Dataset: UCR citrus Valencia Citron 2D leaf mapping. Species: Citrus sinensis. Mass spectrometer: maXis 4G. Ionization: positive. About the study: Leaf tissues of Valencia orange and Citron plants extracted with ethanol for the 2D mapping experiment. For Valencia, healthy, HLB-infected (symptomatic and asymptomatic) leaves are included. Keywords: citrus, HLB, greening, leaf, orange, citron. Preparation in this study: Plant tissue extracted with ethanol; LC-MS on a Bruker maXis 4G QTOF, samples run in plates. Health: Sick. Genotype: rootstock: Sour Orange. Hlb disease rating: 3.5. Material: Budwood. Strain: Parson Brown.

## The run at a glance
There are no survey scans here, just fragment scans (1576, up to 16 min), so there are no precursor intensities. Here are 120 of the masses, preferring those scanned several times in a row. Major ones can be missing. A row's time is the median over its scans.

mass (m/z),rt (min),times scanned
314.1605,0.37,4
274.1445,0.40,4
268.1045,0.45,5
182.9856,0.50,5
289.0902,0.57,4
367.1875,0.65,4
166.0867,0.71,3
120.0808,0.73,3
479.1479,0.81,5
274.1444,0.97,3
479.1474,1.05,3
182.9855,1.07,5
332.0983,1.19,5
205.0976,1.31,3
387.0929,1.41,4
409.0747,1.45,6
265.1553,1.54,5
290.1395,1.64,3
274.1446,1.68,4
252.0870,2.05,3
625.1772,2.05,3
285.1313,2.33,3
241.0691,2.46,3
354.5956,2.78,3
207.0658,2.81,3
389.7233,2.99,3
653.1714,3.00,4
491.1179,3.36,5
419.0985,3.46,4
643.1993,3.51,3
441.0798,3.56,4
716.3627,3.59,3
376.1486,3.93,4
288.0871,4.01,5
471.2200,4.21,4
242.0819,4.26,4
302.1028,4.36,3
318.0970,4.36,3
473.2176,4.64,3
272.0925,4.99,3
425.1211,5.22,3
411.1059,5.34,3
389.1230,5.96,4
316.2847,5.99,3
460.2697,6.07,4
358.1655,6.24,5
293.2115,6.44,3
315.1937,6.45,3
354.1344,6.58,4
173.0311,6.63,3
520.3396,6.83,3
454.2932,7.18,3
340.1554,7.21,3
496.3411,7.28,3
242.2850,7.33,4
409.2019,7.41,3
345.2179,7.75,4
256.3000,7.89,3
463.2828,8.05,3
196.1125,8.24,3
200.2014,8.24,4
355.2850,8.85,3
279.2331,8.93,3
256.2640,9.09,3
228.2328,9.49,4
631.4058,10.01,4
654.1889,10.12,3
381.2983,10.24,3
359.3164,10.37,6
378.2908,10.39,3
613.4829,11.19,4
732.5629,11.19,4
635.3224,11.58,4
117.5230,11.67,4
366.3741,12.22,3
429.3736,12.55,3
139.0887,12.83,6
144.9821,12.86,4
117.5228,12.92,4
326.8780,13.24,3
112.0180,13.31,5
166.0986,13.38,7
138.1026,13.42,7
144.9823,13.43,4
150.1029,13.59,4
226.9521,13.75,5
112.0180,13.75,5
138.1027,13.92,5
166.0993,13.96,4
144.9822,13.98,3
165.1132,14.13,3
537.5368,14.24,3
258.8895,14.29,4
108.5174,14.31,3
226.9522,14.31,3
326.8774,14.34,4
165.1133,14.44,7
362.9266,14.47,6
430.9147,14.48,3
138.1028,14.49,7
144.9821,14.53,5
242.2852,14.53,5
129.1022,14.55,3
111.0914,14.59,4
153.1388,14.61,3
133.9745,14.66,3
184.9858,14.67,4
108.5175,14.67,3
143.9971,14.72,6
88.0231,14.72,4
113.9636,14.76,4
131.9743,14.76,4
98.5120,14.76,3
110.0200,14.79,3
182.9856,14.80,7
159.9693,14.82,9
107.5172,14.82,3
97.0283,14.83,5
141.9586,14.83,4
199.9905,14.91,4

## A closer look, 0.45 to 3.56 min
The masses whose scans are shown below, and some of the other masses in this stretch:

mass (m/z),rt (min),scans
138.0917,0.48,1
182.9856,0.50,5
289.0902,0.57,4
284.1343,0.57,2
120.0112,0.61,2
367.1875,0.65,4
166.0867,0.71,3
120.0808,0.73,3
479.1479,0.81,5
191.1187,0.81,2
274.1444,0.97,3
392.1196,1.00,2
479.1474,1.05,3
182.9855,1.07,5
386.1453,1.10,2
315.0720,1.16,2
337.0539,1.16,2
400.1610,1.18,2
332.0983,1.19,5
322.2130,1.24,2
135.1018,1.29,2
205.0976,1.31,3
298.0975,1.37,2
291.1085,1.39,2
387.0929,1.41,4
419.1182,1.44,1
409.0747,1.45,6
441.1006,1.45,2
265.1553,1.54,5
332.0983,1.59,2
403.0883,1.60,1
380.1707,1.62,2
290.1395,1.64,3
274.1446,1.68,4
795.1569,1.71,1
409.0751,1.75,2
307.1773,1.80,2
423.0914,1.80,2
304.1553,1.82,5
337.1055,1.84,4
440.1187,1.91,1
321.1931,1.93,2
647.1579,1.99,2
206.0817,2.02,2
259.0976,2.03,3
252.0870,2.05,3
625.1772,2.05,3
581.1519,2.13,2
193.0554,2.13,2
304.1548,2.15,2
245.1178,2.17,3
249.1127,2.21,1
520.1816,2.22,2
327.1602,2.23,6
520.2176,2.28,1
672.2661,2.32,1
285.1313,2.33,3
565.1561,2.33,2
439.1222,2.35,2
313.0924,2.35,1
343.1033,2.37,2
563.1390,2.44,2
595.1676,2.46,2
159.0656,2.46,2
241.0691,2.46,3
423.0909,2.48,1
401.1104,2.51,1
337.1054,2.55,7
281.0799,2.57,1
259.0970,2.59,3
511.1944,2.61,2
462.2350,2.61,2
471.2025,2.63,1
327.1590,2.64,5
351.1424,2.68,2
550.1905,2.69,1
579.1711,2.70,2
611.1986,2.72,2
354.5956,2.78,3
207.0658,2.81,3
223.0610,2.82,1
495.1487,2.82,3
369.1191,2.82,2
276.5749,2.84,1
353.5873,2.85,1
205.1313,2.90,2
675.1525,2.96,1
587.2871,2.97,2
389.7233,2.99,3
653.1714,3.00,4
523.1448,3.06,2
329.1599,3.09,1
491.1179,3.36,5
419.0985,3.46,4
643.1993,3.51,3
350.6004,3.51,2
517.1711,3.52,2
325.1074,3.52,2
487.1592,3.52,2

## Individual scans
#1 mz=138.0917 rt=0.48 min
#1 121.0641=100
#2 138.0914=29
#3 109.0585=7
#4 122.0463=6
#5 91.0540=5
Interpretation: Composition C8H12NO+; not identified further.
Peak assignments:
91.0540: C7H7+ loss of CH5NO
121.0641: C8H9O+ loss of NH3
138.0914: C8H12NO+ precursor

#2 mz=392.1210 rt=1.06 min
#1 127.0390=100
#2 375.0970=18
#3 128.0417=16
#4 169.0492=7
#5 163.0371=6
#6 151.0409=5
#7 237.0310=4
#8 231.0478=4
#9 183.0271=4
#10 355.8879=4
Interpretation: Ion C15H22NO11+, likely [M+NH4]+ of C15H18O11; structure open.
Candidates for C15H18O11 [M+NH4]+, with the chance of each:
18% O=C(O)CC(=O)OCC1OC(Oc2cc(O)cc(O)c2)C(O)C(O)C1O (in silico)
82% something else
Peak assignments:
127.0390: C6H7O3+
169.0492: C8H9O4+

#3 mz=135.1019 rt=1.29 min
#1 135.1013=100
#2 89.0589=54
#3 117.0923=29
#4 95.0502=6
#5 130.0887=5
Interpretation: Ion C6H15O3+, likely [M+H]+ of C6H14O3; structure open.
Candidates for C6H14O3 [M+H]+, with the chance of each:
31% 2-(2-Ethoxyethoxy)ethanol, CCOCCOCCO
69% something else
Peak assignments:
89.0589: C4H9O2+ loss of C2H6O
117.0923: C6H13O2+ loss of H2O
135.1013: C6H15O3+ precursor

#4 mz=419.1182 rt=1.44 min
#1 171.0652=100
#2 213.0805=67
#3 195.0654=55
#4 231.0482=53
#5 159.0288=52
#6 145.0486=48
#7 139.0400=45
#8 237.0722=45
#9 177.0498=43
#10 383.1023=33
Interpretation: Ion C17H23O12+, likely [M+H]+ of C17H22O12; structure open. Class: Organooxygen compounds.
Candidates for C17H22O12 [M+H]+, with the chance of each:
10% COc1cc(OC2OC(COC(=O)CC(=O)O)C(O)C(O)C2O)cc(OC)c1O (in silico)
3% COc1cc(OC2OC(COC(=O)CC(=O)O)C(O)C(O)C2O)cc(O)c1OC (in silico)
87% something else
Peak assignments:
139.0400: C7H7O3+
145.0486: C6H9O4+
159.0288: C6H7O5+
171.0652: C8H11O4+
195.0654: C10H11O4+
231.0482: C9H11O7+

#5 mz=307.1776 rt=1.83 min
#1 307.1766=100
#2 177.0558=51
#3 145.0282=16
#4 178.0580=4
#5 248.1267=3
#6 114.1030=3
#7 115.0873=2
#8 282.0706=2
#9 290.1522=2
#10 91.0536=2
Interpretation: [M+H]+ of C15H22N4O3, probably Feruloyl agmatine, COc1cc(C=CC(=O)NCCCCNC(=N)N)ccc1O. Class: Cinnamic acids and derivatives.
Candidates for C15H22N4O3 [M+H]+, with the chance of each:
80% Feruloyl agmatine, COc1cc(C=CC(=O)NCCCCNC(=N)N)ccc1O
20% something else
Peak assignments:
114.1030: C5H12N3+ (piece *CCCCNC(=N)N)
115.0873: C5H11N2O+
145.0282: C9H5O2+
177.0558: C10H9O3+ feruloyl acylium
248.1267: C14H18NO3+ (piece *CCCCNC(=O)C=Cc1ccc(O)c(OC)c1)
290.1522: C15H20N3O3+ loss of NH3
307.1766: C15H23N4O3+ precursor

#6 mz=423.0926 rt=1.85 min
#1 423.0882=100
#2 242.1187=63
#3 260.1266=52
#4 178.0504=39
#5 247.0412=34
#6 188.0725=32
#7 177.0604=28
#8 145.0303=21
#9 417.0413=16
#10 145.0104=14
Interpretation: Tentative composition C17H20NaO11+. A better scan would help confirm this.

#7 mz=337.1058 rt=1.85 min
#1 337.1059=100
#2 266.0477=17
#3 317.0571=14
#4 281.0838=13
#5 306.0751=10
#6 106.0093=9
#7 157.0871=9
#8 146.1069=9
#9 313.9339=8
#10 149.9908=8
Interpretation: Tentative composition C18H18NaO5+. A better scan would help confirm this.

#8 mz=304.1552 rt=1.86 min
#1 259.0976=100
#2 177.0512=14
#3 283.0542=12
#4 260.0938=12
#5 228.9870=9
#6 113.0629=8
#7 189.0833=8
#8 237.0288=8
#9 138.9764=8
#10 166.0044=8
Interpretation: Composition C17H22NO4+; not identified further. A better scan would help confirm this.
Peak assignments:
259.0976: C15H15O4+ loss of C2H7N
260.0938: C14H14NO4+ loss of C3H8

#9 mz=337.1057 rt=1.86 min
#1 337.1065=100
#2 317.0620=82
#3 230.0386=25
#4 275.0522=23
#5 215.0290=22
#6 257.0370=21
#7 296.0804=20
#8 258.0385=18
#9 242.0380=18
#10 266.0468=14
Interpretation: Tentative composition C18H18NaO5+. A better scan would help confirm this. Much of the strong signal is not assigned to this ion.

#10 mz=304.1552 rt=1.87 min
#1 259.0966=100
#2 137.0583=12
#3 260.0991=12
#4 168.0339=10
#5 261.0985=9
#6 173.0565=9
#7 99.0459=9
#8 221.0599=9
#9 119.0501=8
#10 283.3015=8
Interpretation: Composition C17H22NO4+; not identified further. A better scan would help confirm this.
Peak assignments:
119.0501: C8H7O+
137.0583: C8H9O2+
259.0966: C15H15O4+ loss of C2H7N

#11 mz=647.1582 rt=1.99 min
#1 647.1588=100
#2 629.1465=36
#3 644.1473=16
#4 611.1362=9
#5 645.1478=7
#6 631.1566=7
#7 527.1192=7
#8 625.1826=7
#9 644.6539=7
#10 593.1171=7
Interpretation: Tentative composition C28H32NaO16+.
Peak assignments:
629.1465: C28H30NaO15+ loss of H2O
647.1588: C28H32NaO16+ precursor

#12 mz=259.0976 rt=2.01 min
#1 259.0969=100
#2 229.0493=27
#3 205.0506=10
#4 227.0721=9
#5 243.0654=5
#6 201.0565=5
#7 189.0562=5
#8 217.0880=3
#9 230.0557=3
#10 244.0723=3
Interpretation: Ion C15H15O4+, likely [M+H]+ of C15H14O4; structure open.
Candidates for C15H14O4 [M+H]+, with the chance of each:
24% Xanthoxyletin, COc1c2c(cc3oc(=O)ccc13)OC(C)(C)C=C2
7% 5-Methoxyseselin, COc1cc2c(c3oc(=O)ccc13)C=CC(C)(C)O2
69% something else
Peak assignments:
205.0506: C11H9O4+ loss of C4H6
227.0721: C14H11O3+ loss of CH4O
229.0493: C13H9O4+ loss of C2H6
243.0654: C14H11O4+ loss of CH4
259.0969: C15H15O4+ precursor

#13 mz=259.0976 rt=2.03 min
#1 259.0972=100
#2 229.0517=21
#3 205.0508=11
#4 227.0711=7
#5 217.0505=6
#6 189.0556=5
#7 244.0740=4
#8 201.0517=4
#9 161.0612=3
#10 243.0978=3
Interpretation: Ion C15H15O4+, likely [M+H]+ of C15H14O4; structure open.

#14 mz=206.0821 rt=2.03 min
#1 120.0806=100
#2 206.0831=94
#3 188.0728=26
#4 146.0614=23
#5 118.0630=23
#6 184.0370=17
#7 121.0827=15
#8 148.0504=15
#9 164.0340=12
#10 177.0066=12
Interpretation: Losses from the precursor: H2O to 188.0728, C3H6 to 164.0340, C2H4O2 to 146.0614, C3H2O3 to 120.0806. Candidate ion formulas, none certain: C11H12NO3+, score 0.68. Top candidate: [M+H]+ of C11H11NO3. If C11H12NO3+: assigned ions: 164.0340 C8H6NO3+, 120.0806 C8H10N+. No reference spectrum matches.

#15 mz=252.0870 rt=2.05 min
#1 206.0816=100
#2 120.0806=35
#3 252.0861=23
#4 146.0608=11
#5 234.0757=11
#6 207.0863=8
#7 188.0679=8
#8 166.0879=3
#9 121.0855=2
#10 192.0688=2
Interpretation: Composition C12H14NO5+; not identified further.
Peak assignments:
120.0806: C8H10N+
146.0608: C9H8NO+
206.0816: C11H12NO3+ loss of CH2O2
234.0757: C12H12NO4+ loss of H2O
252.0861: C12H14NO5+ precursor

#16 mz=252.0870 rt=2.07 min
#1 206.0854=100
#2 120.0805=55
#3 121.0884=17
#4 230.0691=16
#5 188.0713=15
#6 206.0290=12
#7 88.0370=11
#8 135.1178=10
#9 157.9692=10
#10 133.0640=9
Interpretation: Composition C12H14NO5+; not identified further. A better scan would help confirm this.

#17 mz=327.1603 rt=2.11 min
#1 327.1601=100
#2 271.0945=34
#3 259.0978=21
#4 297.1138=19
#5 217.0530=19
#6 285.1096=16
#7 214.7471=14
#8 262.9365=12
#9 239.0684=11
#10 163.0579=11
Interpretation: Tentative composition C20H23O4+.

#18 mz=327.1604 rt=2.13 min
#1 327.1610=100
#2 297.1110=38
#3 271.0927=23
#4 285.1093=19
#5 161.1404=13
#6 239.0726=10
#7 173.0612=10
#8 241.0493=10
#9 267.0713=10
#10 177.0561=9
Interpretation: Tentative composition C20H23O4+.

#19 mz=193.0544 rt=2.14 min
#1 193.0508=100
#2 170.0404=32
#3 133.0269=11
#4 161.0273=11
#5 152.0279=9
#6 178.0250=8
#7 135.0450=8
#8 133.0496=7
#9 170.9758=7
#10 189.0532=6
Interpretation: Losses from the precursor: CH4O to 161.0273. Formula: undetermined. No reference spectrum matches.

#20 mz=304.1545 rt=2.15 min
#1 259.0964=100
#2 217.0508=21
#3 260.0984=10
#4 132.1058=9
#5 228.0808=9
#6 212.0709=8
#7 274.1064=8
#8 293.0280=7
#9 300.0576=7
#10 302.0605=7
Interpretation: Tentative composition C17H22NO4+.
Peak assignments:
217.0508: C12H9O4+ loss of C5H13N
259.0964: C15H15O4+ loss of C2H7N
274.1064: C15H16NO4+ loss of C2H6

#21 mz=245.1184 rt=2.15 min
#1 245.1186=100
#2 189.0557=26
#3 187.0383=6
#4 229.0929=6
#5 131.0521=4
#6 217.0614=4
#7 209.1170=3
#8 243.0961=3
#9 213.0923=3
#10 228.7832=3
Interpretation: Tentative composition C15H17O3+.
Candidates for C15H16O3 [M+H]+, with the chance of each:
25% Osthole, COc1ccc2ccc(=O)oc2c1CC=C(C)C
5% 7-methoxy-8-pent-2-enylchromen-2-one, CCC=CCc1c(OC)ccc2ccc(=O)oc12
70% something else
Peak assignments:
187.0383: C11H7O3+ loss of C4H10
189.0557: C11H9O3+ loss of C4H8
213.0923: C14H13O2+ loss of CH4O
245.1186: C15H17O3+ precursor

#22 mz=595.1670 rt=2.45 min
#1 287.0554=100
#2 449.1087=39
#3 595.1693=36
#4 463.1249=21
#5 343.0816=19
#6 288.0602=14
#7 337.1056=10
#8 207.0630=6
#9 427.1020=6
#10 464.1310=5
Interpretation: C27H30O15, [M+H]+: kaempferol-3-O-rutinoside or an isomer (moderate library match). CC1OC(OCC2OC(Oc3c(-c4ccc(O)cc4)oc4cc(O)cc(O)c4c3=O)C(O)C(O)C2O)C(O)C(O)C1O Alternative with the same formula: Luteolin 7-rutinoside (CC1OC(OCC2OC(Oc3cc(O)c4c(=O)cc(-c5ccc(O)c(O)c5)oc4c3)C(O)C(O)C2O)C(O)C(O)C1O).
Peak assignments:
287.0554: C15H11O6+
449.1087: C21H21O11+
463.1249: C22H23O11+
595.1693: C27H31O15+ precursor

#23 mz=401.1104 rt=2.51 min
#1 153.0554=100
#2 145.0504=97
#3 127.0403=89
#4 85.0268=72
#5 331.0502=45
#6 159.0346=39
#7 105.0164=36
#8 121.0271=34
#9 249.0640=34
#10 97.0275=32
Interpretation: Tentative composition C17H21O11+. A better scan would help confirm this. Much of the strong signal is not assigned to this ion.

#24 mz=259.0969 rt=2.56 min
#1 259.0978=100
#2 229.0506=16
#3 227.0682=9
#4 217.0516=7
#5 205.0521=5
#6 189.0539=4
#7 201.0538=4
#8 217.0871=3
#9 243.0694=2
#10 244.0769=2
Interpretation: Ion C15H15O4+, likely [M+H]+ of C15H14O4; structure open. A better scan would help confirm this.
Peak assignments:
189.0539: C11H9O3+ loss of C4H6O
201.0538: C12H9O3+ loss of C3H6O
217.0871: C13H13O3+ loss of C2H2O
227.0682: C14H11O3+ loss of CH4O
229.0506: C13H9O4+ loss of C2H6
259.0978: C15H15O4+ precursor

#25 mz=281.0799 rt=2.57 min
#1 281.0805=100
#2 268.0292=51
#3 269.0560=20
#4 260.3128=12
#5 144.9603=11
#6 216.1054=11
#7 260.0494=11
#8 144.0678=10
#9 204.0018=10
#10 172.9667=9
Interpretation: Composition C15H14NaO4+; not identified further. Another ion of the same compound would help confirm this. Much of the strong signal is not assigned to this ion.

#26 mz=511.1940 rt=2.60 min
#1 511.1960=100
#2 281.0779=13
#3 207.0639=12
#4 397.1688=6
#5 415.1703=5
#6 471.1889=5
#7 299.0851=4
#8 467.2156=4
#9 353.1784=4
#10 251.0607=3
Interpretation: Tentative composition C26H32NaO9+. A better scan would help confirm this.
Peak assignments:
415.1703: C21H28NaO7+ loss of C5H4O2
511.1960: C26H32NaO9+ precursor

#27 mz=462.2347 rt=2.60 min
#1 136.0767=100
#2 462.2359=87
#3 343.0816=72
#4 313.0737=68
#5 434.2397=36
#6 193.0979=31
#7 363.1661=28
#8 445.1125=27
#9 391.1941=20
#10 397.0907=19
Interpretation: Ion C22H32N5O6+, likely [M+H]+ of C22H31N5O6; structure open.
Peak assignments:
136.0767: C8H10NO+
193.0979: C10H13N2O2+
363.1661: C17H23N4O5+ loss of C5H9NO
391.1941: C19H27N4O5+ loss of C3H5NO
434.2397: C21H32N5O5+ loss of CO
462.2359: C22H32N5O6+ precursor

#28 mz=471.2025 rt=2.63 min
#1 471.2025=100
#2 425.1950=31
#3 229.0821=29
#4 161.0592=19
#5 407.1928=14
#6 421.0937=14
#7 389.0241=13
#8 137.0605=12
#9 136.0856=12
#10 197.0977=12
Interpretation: Composition C26H31O8+; not identified further. A better scan would help confirm this.

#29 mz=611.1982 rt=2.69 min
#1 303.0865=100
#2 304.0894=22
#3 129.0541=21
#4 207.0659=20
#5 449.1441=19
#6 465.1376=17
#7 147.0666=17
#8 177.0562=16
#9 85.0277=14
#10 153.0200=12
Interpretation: Tentatively Hesperidin, COc1ccc(C2CC(=O)c3c(O)cc(OC4OC(COC5OC(C)C(O)C(O)C5O)C(O)C(O)C4O)cc3O2)cc1O or a related isomer (C28H34O15, [M+H]+).
Peak assignments:
85.0277: C4H5O2+
129.0541: C6H9O3+
207.0659: C11H11O4+
303.0865: C16H15O6+
449.1441: C22H25O10+
465.1376: C22H25O11+

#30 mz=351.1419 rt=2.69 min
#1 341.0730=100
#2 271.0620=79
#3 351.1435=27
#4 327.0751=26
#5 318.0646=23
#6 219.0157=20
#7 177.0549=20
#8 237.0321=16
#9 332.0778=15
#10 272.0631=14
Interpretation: Composition C16H24NaO7+; not identified further. A better scan would help confirm this. Much of the strong signal is not assigned to this ion.

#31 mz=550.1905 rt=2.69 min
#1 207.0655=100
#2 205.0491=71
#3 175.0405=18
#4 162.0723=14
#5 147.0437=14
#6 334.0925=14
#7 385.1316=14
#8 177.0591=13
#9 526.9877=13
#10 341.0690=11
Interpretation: Ion C26H32NO12+, likely [M+H]+ of C26H31NO12; structure open. A better scan would help confirm this.
Candidates for C26H31NO12 [M+H]+, with the chance of each:
13% COc1cc(C(O)C(CO)Oc2c(OC)cc(C=CC(=O)NC(CCC(=O)O)C(=O)O)cc2OC)ccc1O (in silico)
87% something else
Peak assignments:
147.0437: C9H7O2+
205.0491: C11H9O4+
207.0655: C11H11O4+
334.0925: C16H16NO7+
341.0690: C11H17O12+
385.1316: C14H25O12+

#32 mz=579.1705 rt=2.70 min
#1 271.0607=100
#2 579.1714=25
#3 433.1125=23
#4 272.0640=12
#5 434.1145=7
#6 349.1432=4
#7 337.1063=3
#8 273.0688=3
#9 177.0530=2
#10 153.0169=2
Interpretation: Tentatively Isorhoifolin, CC1OC(OCC2OC(Oc3cc(O)c4c(=O)cc(-c5ccc(O)cc5)oc4c3)C(O)C(O)C2O)C(O)C(O)C1O or a related isomer (C27H30O14, [M+H]+).
Peak assignments:
271.0607: C15H11O5+
433.1125: C21H21O10+
579.1714: C27H31O14+ precursor

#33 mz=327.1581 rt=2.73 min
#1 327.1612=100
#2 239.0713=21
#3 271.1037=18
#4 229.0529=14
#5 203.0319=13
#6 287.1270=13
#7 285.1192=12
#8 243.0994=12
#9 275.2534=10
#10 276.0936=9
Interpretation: Composition C20H23O4+; not identified further. A better scan would help confirm this.

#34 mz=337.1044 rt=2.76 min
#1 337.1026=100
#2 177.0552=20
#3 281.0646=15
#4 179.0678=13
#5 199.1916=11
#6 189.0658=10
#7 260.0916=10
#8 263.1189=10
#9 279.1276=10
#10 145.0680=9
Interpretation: Tentative composition C18H18NaO5+. A better scan would help confirm this.

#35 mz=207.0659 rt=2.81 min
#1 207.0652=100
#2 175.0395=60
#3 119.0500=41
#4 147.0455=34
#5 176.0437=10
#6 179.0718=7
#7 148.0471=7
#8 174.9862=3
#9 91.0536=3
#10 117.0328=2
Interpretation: Tentatively Sinapic acid, COc1cc(C=CC(=O)O)cc(OC)c1O (C11H12O5, [M+H-H2O]+). A better scan would help confirm this.
Candidates for C11H12O5 [M+H-H2O]+, with the chance of each:
55% Sinapic acid, COc1cc(C=CC(=O)O)cc(OC)c1O
45% something else
Peak assignments:
91.0536: C7H7+
117.0328: C8H5O+ loss of C3H6O3
119.0500: C8H7O+ loss of C3H4O3
175.0395: C10H7O3+ loss of CH4O
207.0652: C11H11O4+ precursor

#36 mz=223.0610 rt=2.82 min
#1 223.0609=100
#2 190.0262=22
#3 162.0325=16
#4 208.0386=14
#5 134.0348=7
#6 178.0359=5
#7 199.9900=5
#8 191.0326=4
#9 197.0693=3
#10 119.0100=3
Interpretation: Ion C11H11O5+, likely [M+H]+ of C11H10O5; structure open.
Candidates for C11H10O5 [M+H]+, with the chance of each:
21% Fraxidin, COc1cc2ccc(=O)oc2c(O)c1OC
9% Pisonin A, COc1cc2occc(=O)c2c(O)c1OC
6% 6-hydroxy-5,7-dimethoxychromen-4-one, COc1cc2occc(=O)c2c(OC)c1O
5% Leptodactylone, COc1cc(OC)c2ccc(=O)oc2c1O
59% something else
Peak assignments:
191.0326: C10H7O4+ loss of CH4O
223.0609: C11H11O5+ precursor

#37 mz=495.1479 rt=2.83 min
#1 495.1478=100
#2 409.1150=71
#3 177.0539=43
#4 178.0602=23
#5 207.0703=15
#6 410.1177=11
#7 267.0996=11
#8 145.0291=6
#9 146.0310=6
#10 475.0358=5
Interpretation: Ion C21H28NaO12+, likely [M+Na]+ of C21H28O12; structure open. Another ion of the same compound would help confirm this.
Peak assignments:
145.0291: C9H5O2+
177.0539: C10H9O3+
409.1150: C19H21O10+
495.1478: C21H28NaO12+ precursor

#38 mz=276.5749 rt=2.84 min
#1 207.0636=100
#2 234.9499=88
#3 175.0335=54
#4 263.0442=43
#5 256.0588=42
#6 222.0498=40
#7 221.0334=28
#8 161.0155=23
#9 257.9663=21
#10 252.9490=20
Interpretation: Formula: undetermined. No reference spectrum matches.

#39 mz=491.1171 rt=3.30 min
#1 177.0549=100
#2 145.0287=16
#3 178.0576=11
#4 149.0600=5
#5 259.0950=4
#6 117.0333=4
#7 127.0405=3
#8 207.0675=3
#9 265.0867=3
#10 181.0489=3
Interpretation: Composition C23H23O12+; not identified further.
Peak assignments:
145.0287: C9H5O2+
149.0600: C9H9O2+
177.0549: C10H9O3+
259.0950: C15H15O4+

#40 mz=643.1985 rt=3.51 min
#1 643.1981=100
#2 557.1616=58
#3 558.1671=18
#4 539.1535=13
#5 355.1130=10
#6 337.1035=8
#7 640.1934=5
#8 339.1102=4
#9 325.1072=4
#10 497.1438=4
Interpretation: Level 3: C30H36O14 | [M+Na]+ | COc1cc(C2Oc3c(OC)cc(C=CC(=O)OCC4OC(OC(C)(C)C(=O)O)C(O)C(O)C4O)cc3C2CO)ccc1O or isomer

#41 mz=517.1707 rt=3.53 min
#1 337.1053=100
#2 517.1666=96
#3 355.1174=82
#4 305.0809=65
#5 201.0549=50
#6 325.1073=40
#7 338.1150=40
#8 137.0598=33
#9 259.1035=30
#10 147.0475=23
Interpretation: Composition C26H29O11+; not identified further.
Peak assignments:
137.0598: C8H9O2+
201.0549: C12H9O3+
259.1035: C8H19O9+
305.0809: C19H13O4+
325.1073: C19H17O5+
337.1053: C20H17O5+
355.1174: C20H19O6+
517.1666: C26H29O11+ precursor

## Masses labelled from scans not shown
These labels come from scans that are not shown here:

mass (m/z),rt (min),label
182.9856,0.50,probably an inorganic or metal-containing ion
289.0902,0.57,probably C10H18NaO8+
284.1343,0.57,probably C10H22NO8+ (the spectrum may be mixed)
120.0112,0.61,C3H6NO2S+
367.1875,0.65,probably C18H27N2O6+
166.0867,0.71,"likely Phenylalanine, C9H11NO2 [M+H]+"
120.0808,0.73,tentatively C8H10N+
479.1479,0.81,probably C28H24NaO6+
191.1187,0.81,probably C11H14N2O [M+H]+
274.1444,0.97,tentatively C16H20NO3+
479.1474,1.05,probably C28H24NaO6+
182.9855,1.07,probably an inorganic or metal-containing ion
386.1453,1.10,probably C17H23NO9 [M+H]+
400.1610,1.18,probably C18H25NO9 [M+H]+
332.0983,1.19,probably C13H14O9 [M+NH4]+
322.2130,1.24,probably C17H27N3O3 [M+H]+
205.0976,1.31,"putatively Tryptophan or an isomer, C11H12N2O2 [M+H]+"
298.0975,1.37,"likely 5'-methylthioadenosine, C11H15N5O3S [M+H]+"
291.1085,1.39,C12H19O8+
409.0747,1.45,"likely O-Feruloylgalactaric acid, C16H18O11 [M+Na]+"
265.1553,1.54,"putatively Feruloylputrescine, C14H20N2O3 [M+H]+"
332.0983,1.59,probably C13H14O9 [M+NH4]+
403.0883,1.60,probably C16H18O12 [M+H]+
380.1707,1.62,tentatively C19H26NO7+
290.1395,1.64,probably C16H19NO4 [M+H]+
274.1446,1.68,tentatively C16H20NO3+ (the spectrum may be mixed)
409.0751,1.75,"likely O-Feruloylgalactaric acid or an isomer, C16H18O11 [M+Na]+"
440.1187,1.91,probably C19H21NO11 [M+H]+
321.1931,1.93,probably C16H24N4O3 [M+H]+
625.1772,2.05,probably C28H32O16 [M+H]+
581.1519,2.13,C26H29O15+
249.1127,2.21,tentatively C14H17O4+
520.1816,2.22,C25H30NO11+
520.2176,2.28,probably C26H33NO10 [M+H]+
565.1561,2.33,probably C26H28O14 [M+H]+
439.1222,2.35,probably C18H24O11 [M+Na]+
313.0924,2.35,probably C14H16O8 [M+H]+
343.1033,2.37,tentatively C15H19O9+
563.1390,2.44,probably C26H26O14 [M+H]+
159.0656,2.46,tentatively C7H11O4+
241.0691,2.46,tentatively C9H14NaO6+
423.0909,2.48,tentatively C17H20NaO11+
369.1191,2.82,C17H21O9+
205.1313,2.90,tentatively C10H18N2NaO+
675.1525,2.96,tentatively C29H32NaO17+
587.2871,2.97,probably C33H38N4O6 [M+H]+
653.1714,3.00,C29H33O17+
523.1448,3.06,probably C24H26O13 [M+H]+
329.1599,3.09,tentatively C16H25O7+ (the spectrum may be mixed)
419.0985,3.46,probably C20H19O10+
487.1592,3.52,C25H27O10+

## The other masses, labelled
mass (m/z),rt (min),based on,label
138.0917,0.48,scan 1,C8H12NO+
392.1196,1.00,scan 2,probably C15H18O11 [M+NH4]+
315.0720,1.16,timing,probably [M+H]+ of the molecule that gives 332.0983 (C13H14O9)
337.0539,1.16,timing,probably [M+Na]+ of the molecule that gives 332.0983 (C13H14O9)
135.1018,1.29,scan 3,probably C6H14O3 [M+H]+
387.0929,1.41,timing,probably [M+H]+ of the molecule that gives 409.0747 (likely O-Feruloylgalactaric acid)
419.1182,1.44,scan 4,probably C17H22O12 [M+H]+
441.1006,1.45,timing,probably [M+Na]+ of the molecule that gives 419.1182 (C17H22O12)
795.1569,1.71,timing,probably [2M+Na]+ of the molecule that gives 409.0751 (likely O-Feruloylgalactaric acid or an isomer)
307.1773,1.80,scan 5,"likely Feruloyl agmatine, C15H22N4O3 [M+H]+"
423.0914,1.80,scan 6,tentatively C17H20NaO11+
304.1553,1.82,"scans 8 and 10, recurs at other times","probably C17H22NO4+ (perhaps background, or a peak's tail)"
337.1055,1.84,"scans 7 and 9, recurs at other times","tentatively C18H18NaO5+ (perhaps background, or a peak's tail)"
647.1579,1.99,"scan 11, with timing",probably [M+Na]+ of the molecule that gives 625.1772 (C28H32O16)
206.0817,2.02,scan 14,not assigned
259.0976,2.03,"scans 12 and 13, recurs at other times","probably C15H14O4 [M+H]+ (perhaps background, or a peak's tail)"
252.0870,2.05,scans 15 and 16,C12H14NO5+
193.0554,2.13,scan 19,not assigned
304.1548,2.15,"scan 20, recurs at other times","tentatively C17H22NO4+ (perhaps background, or a peak's tail)"
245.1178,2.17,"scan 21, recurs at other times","tentatively C15H17O3+ (perhaps background, or a peak's tail)"
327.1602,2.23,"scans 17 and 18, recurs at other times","tentatively C20H23O4+ (perhaps background, or a peak's tail)"
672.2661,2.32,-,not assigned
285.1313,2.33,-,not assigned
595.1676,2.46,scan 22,"tentatively kaempferol-3-O-rutinoside or an isomer, C27H30O15 [M+H]+"
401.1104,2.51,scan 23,tentatively C17H21O11+ (the spectrum may be mixed)
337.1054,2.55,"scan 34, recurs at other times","tentatively C18H18NaO5+ (perhaps background, or a peak's tail)"
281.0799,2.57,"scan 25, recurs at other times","probably C15H14NaO4+ (the spectrum may be mixed) (perhaps background, or a peak's tail)"
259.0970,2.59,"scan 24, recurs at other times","probably C15H14O4 [M+H]+ (perhaps background, or a peak's tail)"
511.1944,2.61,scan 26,tentatively C26H32NaO9+
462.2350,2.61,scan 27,probably C22H31N5O6 [M+H]+
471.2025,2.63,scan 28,probably C26H31O8+
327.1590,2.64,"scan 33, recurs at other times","probably C20H23O4+ (perhaps background, or a peak's tail)"
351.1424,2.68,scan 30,probably C16H24NaO7+ (the spectrum may be mixed)
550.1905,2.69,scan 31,probably C26H31NO12 [M+H]+
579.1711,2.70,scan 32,"tentatively Isorhoifolin or an isomer, C27H30O14 [M+H]+"
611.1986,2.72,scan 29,"tentatively Hesperidin or an isomer, C28H34O15 [M+H]+"
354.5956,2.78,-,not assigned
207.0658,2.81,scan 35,"tentatively Sinapic acid, C11H12O5 [M+H-H2O]+"
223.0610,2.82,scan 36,probably C11H10O5 [M+H]+
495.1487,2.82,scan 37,probably C21H28O12 [M+Na]+
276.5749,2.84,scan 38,not assigned
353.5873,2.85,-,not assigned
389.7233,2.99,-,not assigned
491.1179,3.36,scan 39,C23H23O12+
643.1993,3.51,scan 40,"tentatively COc1cc(C2Oc3c(OC)cc(C=CC(=O)OCC4OC(OC(C)(C)C(=O)O)C(O)C(O)C4O)cc3C2CO)ccc1O or an isomer, C30H36O14 [M+Na]+"
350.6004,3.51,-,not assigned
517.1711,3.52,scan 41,C26H29O11+
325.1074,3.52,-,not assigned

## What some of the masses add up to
- At 1.19 min, 3 masses probably come from one molecule, C13H14O9: 332.0983 [M+NH4]+, 315.0720 [M+H]+ and 337.0539 [M+Na]+.
- At 1.44 min, 2 masses probably come from one molecule, C17H22O12: 419.1182 [M+H]+ and 441.1006 [M+Na]+.
- At 1.45 min, 2 masses probably come from one molecule, likely O-Feruloylgalactaric acid (C16H18O11): 409.0747 [M+Na]+ and 387.0929 [M+H]+.
- At 1.75 min, 2 masses probably come from one molecule, likely O-Feruloylgalactaric acid or an isomer (C16H18O11): 409.0751 [M+Na]+ and 795.1569 [2M+Na]+.
- At 2.05 min, 2 masses probably come from one molecule, C28H32O16: 625.1772 [M+H]+ and 647.1579 [M+Na]+.